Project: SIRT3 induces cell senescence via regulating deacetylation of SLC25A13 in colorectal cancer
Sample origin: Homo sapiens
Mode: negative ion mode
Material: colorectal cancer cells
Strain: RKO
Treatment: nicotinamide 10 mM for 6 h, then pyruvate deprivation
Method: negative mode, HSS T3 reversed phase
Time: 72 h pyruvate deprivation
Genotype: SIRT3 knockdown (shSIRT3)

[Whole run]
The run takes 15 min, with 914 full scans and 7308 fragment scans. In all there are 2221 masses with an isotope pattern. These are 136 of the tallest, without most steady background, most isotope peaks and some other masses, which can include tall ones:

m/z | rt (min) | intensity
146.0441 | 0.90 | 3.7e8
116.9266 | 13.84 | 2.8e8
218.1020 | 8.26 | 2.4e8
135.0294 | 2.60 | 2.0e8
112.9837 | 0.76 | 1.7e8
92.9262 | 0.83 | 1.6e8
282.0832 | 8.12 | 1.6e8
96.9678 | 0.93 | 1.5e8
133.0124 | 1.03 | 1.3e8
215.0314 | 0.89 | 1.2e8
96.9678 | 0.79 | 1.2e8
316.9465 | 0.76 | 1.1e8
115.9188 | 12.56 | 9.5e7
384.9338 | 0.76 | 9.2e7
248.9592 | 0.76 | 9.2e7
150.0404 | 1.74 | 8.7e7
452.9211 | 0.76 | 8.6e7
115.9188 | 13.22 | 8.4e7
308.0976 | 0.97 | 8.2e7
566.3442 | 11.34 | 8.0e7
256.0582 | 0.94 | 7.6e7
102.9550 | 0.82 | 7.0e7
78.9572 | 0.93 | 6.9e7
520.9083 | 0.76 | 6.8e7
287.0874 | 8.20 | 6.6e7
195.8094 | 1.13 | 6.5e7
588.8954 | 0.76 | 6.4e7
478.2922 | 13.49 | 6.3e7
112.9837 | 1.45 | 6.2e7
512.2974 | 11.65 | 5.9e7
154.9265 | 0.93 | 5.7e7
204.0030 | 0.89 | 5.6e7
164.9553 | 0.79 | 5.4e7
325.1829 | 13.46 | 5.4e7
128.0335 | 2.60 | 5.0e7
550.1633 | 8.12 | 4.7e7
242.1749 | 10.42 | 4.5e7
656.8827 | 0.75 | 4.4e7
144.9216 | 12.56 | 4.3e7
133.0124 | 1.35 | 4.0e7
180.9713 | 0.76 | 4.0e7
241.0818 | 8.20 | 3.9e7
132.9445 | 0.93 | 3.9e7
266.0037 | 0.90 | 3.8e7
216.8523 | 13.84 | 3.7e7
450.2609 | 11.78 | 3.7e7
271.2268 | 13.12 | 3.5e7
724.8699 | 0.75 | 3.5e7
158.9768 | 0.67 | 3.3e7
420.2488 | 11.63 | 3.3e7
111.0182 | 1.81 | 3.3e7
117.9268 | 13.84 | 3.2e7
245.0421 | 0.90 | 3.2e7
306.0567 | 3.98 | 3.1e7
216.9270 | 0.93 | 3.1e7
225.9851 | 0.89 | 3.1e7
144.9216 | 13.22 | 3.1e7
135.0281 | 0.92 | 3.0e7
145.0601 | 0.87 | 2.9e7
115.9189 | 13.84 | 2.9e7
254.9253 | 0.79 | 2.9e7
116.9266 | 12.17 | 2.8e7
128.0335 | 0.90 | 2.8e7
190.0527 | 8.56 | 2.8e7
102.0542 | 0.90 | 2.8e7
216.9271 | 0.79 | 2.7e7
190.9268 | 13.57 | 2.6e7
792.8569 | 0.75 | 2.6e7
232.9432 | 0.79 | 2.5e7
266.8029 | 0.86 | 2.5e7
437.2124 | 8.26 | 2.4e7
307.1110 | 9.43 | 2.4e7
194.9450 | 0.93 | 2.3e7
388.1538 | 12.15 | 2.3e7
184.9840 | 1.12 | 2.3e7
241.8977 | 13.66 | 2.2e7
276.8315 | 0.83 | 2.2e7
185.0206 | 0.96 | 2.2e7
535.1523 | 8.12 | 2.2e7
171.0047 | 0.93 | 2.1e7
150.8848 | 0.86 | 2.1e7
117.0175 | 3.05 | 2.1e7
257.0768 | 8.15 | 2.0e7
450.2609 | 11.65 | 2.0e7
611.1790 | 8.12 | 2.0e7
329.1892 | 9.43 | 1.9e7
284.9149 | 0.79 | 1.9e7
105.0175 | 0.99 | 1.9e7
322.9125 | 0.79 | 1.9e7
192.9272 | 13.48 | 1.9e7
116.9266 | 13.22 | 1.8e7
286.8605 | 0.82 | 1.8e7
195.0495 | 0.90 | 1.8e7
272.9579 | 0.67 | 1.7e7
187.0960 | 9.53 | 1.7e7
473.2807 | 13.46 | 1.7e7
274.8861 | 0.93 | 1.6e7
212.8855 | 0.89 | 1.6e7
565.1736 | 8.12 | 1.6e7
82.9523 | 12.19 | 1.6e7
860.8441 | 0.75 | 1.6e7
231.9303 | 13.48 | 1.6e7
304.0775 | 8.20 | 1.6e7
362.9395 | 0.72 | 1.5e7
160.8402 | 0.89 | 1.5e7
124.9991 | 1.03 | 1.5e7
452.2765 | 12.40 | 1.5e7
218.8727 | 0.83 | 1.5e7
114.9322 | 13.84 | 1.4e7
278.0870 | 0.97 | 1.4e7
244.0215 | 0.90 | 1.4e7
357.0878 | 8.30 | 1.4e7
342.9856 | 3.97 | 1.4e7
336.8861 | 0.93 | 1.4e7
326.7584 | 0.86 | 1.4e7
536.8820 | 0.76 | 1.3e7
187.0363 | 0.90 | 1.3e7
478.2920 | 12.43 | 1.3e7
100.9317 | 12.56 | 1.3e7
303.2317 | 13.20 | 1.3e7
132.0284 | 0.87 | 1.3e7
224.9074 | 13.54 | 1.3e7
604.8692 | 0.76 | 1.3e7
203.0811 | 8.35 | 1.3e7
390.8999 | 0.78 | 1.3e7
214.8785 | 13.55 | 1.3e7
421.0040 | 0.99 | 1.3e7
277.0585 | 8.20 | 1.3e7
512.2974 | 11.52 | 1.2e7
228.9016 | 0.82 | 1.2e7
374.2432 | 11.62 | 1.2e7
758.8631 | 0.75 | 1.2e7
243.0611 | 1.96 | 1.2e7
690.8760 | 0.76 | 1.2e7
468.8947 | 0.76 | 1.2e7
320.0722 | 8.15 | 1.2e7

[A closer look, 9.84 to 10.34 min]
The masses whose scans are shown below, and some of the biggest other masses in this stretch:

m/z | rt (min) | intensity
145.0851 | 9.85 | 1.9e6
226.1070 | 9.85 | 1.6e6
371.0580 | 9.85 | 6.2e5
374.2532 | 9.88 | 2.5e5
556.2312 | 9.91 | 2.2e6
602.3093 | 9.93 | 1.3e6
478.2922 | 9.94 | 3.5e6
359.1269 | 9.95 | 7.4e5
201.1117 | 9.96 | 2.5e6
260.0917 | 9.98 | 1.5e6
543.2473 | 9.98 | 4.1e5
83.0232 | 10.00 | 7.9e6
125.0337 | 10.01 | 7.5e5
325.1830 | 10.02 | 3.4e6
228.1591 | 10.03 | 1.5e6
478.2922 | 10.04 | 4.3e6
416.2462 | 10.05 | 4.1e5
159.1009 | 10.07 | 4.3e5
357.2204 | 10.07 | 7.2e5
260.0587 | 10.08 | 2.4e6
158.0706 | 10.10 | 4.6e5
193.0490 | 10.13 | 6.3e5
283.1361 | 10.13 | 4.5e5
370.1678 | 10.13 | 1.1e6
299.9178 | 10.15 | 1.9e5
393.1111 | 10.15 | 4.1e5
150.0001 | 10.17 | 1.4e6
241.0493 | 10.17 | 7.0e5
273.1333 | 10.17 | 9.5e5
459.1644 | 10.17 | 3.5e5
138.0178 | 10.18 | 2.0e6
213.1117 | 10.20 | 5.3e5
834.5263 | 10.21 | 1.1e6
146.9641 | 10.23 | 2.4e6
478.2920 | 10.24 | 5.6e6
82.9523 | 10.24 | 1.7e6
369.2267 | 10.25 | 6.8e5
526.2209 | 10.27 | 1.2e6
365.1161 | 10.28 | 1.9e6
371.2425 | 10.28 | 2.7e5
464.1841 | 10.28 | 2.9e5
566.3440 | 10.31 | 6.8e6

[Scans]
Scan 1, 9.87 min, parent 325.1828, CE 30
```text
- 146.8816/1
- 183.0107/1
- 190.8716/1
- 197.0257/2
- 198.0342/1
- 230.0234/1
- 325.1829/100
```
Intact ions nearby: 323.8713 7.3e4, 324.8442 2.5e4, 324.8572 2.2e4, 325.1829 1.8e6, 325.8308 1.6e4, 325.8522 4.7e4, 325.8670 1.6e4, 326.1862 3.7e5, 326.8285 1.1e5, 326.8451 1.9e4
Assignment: Likely formula C18H30O3S ([M-H]-, ion C18H29O3S-). (p = 0.96).
Candidates for C18H30O3S [M-H]-, with the chance of each:
  0.28 4-dodecan-3-ylbenzenesulfonic acid, CCCCCCCCCC(CC)c1ccc(S(=O)(=O)O)cc1
  0.72 something else
Peak assignments:
  325.1829 C18H29O3S- precursor
  198.0342 C9H10O3S-•
  197.0257 C9H9O3S-
  183.0107 C8H7O3S-

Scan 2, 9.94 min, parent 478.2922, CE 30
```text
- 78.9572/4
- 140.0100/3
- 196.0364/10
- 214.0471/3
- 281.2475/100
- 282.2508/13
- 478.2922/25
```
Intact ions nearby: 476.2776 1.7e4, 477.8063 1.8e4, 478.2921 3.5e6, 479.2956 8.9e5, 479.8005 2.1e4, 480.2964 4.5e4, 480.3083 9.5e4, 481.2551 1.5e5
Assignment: LPE 18:1, C23H46NO7P, [M-H]-; lysophosphatidylethanolamine by its class-specific fragments.
Peak assignments:
  478.2922 C23H45NO7P- precursor
  281.2475 C18H33O2-
  196.0364 C5H11NO5P-

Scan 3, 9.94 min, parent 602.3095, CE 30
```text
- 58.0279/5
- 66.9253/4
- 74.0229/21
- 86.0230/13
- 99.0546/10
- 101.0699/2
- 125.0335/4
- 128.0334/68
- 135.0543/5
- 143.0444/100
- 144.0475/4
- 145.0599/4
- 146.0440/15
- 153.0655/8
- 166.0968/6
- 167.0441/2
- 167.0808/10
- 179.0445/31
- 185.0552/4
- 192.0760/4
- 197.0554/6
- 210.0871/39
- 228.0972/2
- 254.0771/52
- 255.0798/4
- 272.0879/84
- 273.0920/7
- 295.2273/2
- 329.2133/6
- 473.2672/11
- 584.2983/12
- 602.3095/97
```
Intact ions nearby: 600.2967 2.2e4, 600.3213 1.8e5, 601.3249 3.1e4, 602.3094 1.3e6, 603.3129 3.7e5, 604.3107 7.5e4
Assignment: Likely formula C28H49N3O9S ([M-H]-, ion C28H48N3O9S-). (p = 0.86).
Peak assignments:
  602.3095 C28H48N3O9S- precursor
  584.2983 C28H46N3O8S-
  473.2672 C23H41N2O6S-
  329.2133 C18H33O3S-
  272.0879 C10H14N3O6-
  254.0771 C10H12N3O5-
  210.0871 C9H12N3O3-
  197.0554 C8H9N2O4-
  192.0760 C9H10N3O2-
  179.0445 C8H7N2O3-
  167.0808 C8H11N2O2-
  166.0968 C8H12N3O-
  153.0655 C7H9N2O2-
  146.0440 C5H8NO4-
  143.0444 C5H7N2O3-

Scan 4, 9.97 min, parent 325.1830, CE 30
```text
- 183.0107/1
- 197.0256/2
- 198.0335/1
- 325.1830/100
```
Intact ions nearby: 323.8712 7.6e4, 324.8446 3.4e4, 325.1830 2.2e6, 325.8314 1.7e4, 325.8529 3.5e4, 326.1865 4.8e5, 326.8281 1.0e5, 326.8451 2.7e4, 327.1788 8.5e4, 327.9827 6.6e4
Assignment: Likely formula C18H30O3S ([M-H]-, ion C18H29O3S-). (p = 0.99). Likely class: Benzene and substituted derivatives.
Candidates for C18H30O3S [M-H]-, with the chance of each:
  0.28 4-dodecan-3-ylbenzenesulfonic acid, CCCCCCCCCC(CC)c1ccc(S(=O)(=O)O)cc1
  0.72 something else
Peak assignments:
  325.1830 C18H29O3S- precursor
  198.0335 C9H10O3S-•
  197.0256 C9H9O3S-
  183.0107 C8H7O3S-

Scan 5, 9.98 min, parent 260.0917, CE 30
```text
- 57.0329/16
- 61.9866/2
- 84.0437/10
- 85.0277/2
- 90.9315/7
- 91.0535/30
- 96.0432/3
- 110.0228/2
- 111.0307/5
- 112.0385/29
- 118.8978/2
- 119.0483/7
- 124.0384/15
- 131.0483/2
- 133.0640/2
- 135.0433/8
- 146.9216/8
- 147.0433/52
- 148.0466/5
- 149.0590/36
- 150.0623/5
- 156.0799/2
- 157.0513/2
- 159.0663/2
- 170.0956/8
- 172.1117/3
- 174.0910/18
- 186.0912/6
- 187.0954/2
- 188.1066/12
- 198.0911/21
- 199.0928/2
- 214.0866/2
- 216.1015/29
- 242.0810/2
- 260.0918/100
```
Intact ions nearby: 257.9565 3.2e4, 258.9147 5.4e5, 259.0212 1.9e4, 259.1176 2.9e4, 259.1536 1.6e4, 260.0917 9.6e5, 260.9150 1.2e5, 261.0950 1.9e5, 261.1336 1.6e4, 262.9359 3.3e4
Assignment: Ion formula probably C14H14NO4-. (p = 0.69).
Peak assignments:
  260.0918 C14H14NO4- precursor
  242.0810 C14H12NO3-
  216.1015 C13H14NO2-
  214.0866 C13H12NO2-
  198.0911 C13H12NO-
  188.1066 C12H14NO-
  186.0912 C12H12NO-
  174.0910 C11H12NO-
  172.1117 C12H14N-
  170.0956 C12H12N-
  149.0590 C9H9O2-
  147.0433 C9H7O2-

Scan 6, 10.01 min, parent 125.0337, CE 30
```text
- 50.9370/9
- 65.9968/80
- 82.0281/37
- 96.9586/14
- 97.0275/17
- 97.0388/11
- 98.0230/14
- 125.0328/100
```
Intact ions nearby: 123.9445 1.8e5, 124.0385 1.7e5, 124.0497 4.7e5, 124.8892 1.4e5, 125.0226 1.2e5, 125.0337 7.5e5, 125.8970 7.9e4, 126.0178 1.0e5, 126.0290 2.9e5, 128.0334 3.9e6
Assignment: Losses from the precursor: HCN to 98.0230, CO to 97.0388, HNCO to 82.0281.

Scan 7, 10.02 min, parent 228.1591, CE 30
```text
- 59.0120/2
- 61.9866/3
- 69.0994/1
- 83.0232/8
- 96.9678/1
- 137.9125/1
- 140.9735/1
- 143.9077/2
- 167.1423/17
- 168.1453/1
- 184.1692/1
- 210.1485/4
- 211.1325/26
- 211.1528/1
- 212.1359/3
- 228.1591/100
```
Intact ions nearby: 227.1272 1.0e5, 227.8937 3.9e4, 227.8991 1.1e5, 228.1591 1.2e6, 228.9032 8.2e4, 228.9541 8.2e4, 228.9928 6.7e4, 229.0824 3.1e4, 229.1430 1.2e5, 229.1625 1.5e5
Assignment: Losses from the precursor: NH3 to 211.1325, H2O to 210.1485.

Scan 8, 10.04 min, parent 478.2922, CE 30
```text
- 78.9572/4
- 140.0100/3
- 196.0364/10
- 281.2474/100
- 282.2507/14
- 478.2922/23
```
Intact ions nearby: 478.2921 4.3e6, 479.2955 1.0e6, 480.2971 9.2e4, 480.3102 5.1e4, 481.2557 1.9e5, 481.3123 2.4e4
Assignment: Fragments are those of a lysophosphatidylethanolamine. Mass fits LPE 18:1, C23H46NO7P, as [M-H]-. The chain is known only by its carbons and double bonds.
Peak assignments:
  478.2922 C23H45NO7P- precursor
  281.2474 C18H33O2-
  196.0364 C5H11NO5P-

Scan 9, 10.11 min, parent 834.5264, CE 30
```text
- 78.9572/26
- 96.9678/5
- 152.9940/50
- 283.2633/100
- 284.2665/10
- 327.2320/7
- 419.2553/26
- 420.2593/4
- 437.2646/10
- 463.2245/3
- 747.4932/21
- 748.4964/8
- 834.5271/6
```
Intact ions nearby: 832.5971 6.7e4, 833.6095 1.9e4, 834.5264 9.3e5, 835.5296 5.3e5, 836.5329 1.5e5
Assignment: phosphatidylserine; PS 18:0_22:6; C46H78NO10P; [M-H]-. Chain lengths come from the fragments; sn-positions and double-bond positions are open.
Peak assignments:
  834.5271 C46H77NO10P- precursor
  747.4932 C43H72O8P-
  437.2646 C21H42O7P-
  283.2633 C18H35O2-
  152.9940 C3H6O5P-

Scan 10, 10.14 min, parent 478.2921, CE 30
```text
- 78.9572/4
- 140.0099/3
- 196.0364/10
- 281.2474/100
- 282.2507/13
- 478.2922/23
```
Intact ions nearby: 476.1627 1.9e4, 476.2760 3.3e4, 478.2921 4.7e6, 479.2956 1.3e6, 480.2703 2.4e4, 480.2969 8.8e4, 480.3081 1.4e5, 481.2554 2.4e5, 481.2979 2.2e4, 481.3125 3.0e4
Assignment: [M-H]- of LPE 18:1, C23H46NO7P (rule-based lipid annotation). Double-bond position and branching are not determined.
Peak assignments:
  478.2922 C23H45NO7P- precursor
  281.2474 C18H33O2-
  196.0364 C5H11NO5P-

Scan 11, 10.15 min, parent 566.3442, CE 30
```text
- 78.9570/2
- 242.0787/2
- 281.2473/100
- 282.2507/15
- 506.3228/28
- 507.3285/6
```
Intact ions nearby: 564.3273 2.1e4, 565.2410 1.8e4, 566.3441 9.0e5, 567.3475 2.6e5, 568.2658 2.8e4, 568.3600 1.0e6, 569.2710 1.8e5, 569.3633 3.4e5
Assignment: LPC 18:1, C26H52NO7P, [M+HCOO]-; lysophosphatidylcholine by its class-specific fragments.
Peak assignments:
  506.3228 C25H49NO7P-
  281.2473 C18H33O2-

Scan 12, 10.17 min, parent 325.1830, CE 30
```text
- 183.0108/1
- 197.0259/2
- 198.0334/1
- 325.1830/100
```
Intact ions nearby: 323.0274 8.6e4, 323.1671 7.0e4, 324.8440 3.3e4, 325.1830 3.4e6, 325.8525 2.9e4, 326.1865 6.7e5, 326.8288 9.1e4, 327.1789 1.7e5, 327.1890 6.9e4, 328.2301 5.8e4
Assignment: Likely formula C18H30O3S ([M-H]-, ion C18H29O3S-). (p = 0.99). Likely class: Benzene and substituted derivatives.
Candidates for C18H30O3S [M-H]-, with the chance of each:
  0.28 4-dodecan-3-ylbenzenesulfonic acid, CCCCCCCCCC(CC)c1ccc(S(=O)(=O)O)cc1
  0.72 something else
Peak assignments:
  325.1830 C18H29O3S- precursor
  198.0334 C9H10O3S-•
  197.0259 C9H9O3S-
  183.0108 C8H7O3S-

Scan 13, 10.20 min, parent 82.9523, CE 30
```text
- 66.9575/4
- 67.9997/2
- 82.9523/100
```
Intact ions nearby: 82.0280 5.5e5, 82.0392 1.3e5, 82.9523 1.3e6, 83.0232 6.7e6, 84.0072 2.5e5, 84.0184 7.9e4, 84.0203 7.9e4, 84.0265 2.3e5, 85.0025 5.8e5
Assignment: Reads as inorganic or metal-containing ion. A better scan would help confirm this. (p = 0.78) The spectrum may be mixed.

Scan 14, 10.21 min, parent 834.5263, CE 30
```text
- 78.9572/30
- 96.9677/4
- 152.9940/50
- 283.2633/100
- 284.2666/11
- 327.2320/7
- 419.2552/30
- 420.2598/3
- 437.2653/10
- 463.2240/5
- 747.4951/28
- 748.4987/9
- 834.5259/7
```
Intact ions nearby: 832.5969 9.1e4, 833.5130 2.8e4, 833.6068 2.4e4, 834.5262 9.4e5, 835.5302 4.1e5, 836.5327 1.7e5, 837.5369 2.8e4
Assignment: phosphatidylserine; PS 18:0_22:6; C46H78NO10P; [M-H]-.
Peak assignments:
  834.5259 C46H77NO10P- precursor
  463.2240 C25H36O6P-
  437.2653 C21H42O7P-
  419.2552 C21H40O6P-
  283.2633 C18H35O2-
  152.9940 C3H6O5P-

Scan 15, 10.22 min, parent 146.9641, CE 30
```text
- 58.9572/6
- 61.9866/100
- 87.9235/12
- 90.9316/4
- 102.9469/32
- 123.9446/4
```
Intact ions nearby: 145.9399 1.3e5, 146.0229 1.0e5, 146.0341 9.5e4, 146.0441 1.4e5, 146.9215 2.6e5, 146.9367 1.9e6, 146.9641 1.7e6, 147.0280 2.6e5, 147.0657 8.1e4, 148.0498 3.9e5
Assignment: Reads as inorganic or metal-containing ion. (p = 0.80) The spectrum may be mixed.

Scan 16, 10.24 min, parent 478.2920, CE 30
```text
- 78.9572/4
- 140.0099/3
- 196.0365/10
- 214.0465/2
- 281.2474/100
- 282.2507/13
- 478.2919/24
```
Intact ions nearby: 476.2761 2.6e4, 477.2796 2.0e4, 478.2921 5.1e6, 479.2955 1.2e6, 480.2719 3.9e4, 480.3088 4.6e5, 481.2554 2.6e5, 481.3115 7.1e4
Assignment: Lipid: LPE 18:1 (C23H46NO7P, [M-H]-).
Peak assignments:
  478.2919 C23H45NO7P- precursor
  281.2474 C18H33O2-
  196.0365 C5H11NO5P-

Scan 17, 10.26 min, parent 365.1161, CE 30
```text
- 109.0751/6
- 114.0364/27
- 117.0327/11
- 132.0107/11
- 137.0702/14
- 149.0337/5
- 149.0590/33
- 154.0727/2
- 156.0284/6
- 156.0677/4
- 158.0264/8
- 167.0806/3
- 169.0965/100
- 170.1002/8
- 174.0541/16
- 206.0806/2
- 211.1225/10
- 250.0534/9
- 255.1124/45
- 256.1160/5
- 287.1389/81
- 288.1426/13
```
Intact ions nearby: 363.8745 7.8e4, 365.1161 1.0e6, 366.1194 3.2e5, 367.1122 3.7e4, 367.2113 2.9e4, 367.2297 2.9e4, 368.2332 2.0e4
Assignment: [M-H]- of C17H22N2O5S; best candidate, uncertain: COC(=O)C(NC(=O)Cc1ccccc1)C1NC(C(=O)O)C(C)(C)S1. (p = 0.52).
Candidates for C17H22N2O5S [M-H]-, with the chance of each:
  0.52 COC(=O)C(NC(=O)Cc1ccccc1)C1NC(C(=O)O)C(C)(C)S1
  0.06 COC(=O)C(=CNC(C(=O)O)C(C)(C)S)NC(=O)Cc1ccccc1
  0.42 something else
Peak assignments:
  287.1389 C16H19N2O3-
  255.1124 C15H15N2O2-
  250.0534 C12H12NO3S-
  211.1225 C14H15N2-
  174.0541 C10H8NO2-
  169.0965 C8H13N2O2-
  158.0264 C6H8NO2S-
  156.0284 C6H6NO4-
  149.0590 C9H9O2-
  149.0337 C7H5N2O2-
  137.0702 C7H9N2O-

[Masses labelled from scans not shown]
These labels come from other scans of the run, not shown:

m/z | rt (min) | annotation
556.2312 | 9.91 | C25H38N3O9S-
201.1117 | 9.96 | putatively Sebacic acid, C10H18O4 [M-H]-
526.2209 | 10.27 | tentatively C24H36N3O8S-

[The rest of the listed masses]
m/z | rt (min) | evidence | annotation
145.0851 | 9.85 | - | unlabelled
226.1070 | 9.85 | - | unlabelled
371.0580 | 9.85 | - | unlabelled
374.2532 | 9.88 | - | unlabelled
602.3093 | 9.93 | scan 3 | probably C28H49N3O9S [M-H]-
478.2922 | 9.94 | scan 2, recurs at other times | LPE 18:1, C23H46NO7P [M-H]- (perhaps background, or a peak's tail)
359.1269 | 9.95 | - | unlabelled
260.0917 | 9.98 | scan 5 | tentatively C14H14NO4-
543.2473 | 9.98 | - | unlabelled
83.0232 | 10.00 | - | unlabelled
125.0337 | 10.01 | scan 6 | unlabelled
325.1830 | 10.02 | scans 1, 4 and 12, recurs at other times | probably C18H30O3S [M-H]- (perhaps background, or a peak's tail)
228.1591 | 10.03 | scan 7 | unlabelled
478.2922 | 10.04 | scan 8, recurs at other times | LPE 18:1, C23H46NO7P [M-H]- (perhaps background, or a peak's tail)
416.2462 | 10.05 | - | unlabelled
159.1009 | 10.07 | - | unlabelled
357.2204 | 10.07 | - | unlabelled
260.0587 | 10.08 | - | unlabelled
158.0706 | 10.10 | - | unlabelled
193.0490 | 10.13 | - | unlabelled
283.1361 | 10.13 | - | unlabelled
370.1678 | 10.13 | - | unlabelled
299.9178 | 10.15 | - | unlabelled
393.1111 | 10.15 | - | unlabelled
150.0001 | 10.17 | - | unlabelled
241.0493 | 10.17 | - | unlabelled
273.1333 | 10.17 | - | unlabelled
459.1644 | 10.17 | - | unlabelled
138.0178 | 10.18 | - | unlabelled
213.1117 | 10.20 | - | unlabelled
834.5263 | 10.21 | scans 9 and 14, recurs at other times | PS 18:0_22:6, C46H78NO10P [M-H]- (perhaps background, or a peak's tail)
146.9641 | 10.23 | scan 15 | probably an inorganic or metal-containing ion
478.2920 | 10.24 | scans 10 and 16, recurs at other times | LPE 18:1, C23H46NO7P [M-H]- (perhaps background, or a peak's tail)
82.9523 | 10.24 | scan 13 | probably an inorganic or metal-containing ion
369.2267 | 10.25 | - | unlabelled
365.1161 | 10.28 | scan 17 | tentatively COC(=O)C(NC(=O)Cc1ccccc1)C1NC(C(=O)O)C(C)(C)S1, C17H22N2O5S [M-H]-
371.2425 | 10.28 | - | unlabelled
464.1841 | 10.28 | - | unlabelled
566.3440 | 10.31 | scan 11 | LPC 18:1, C26H52NO7P [M+HCOO]-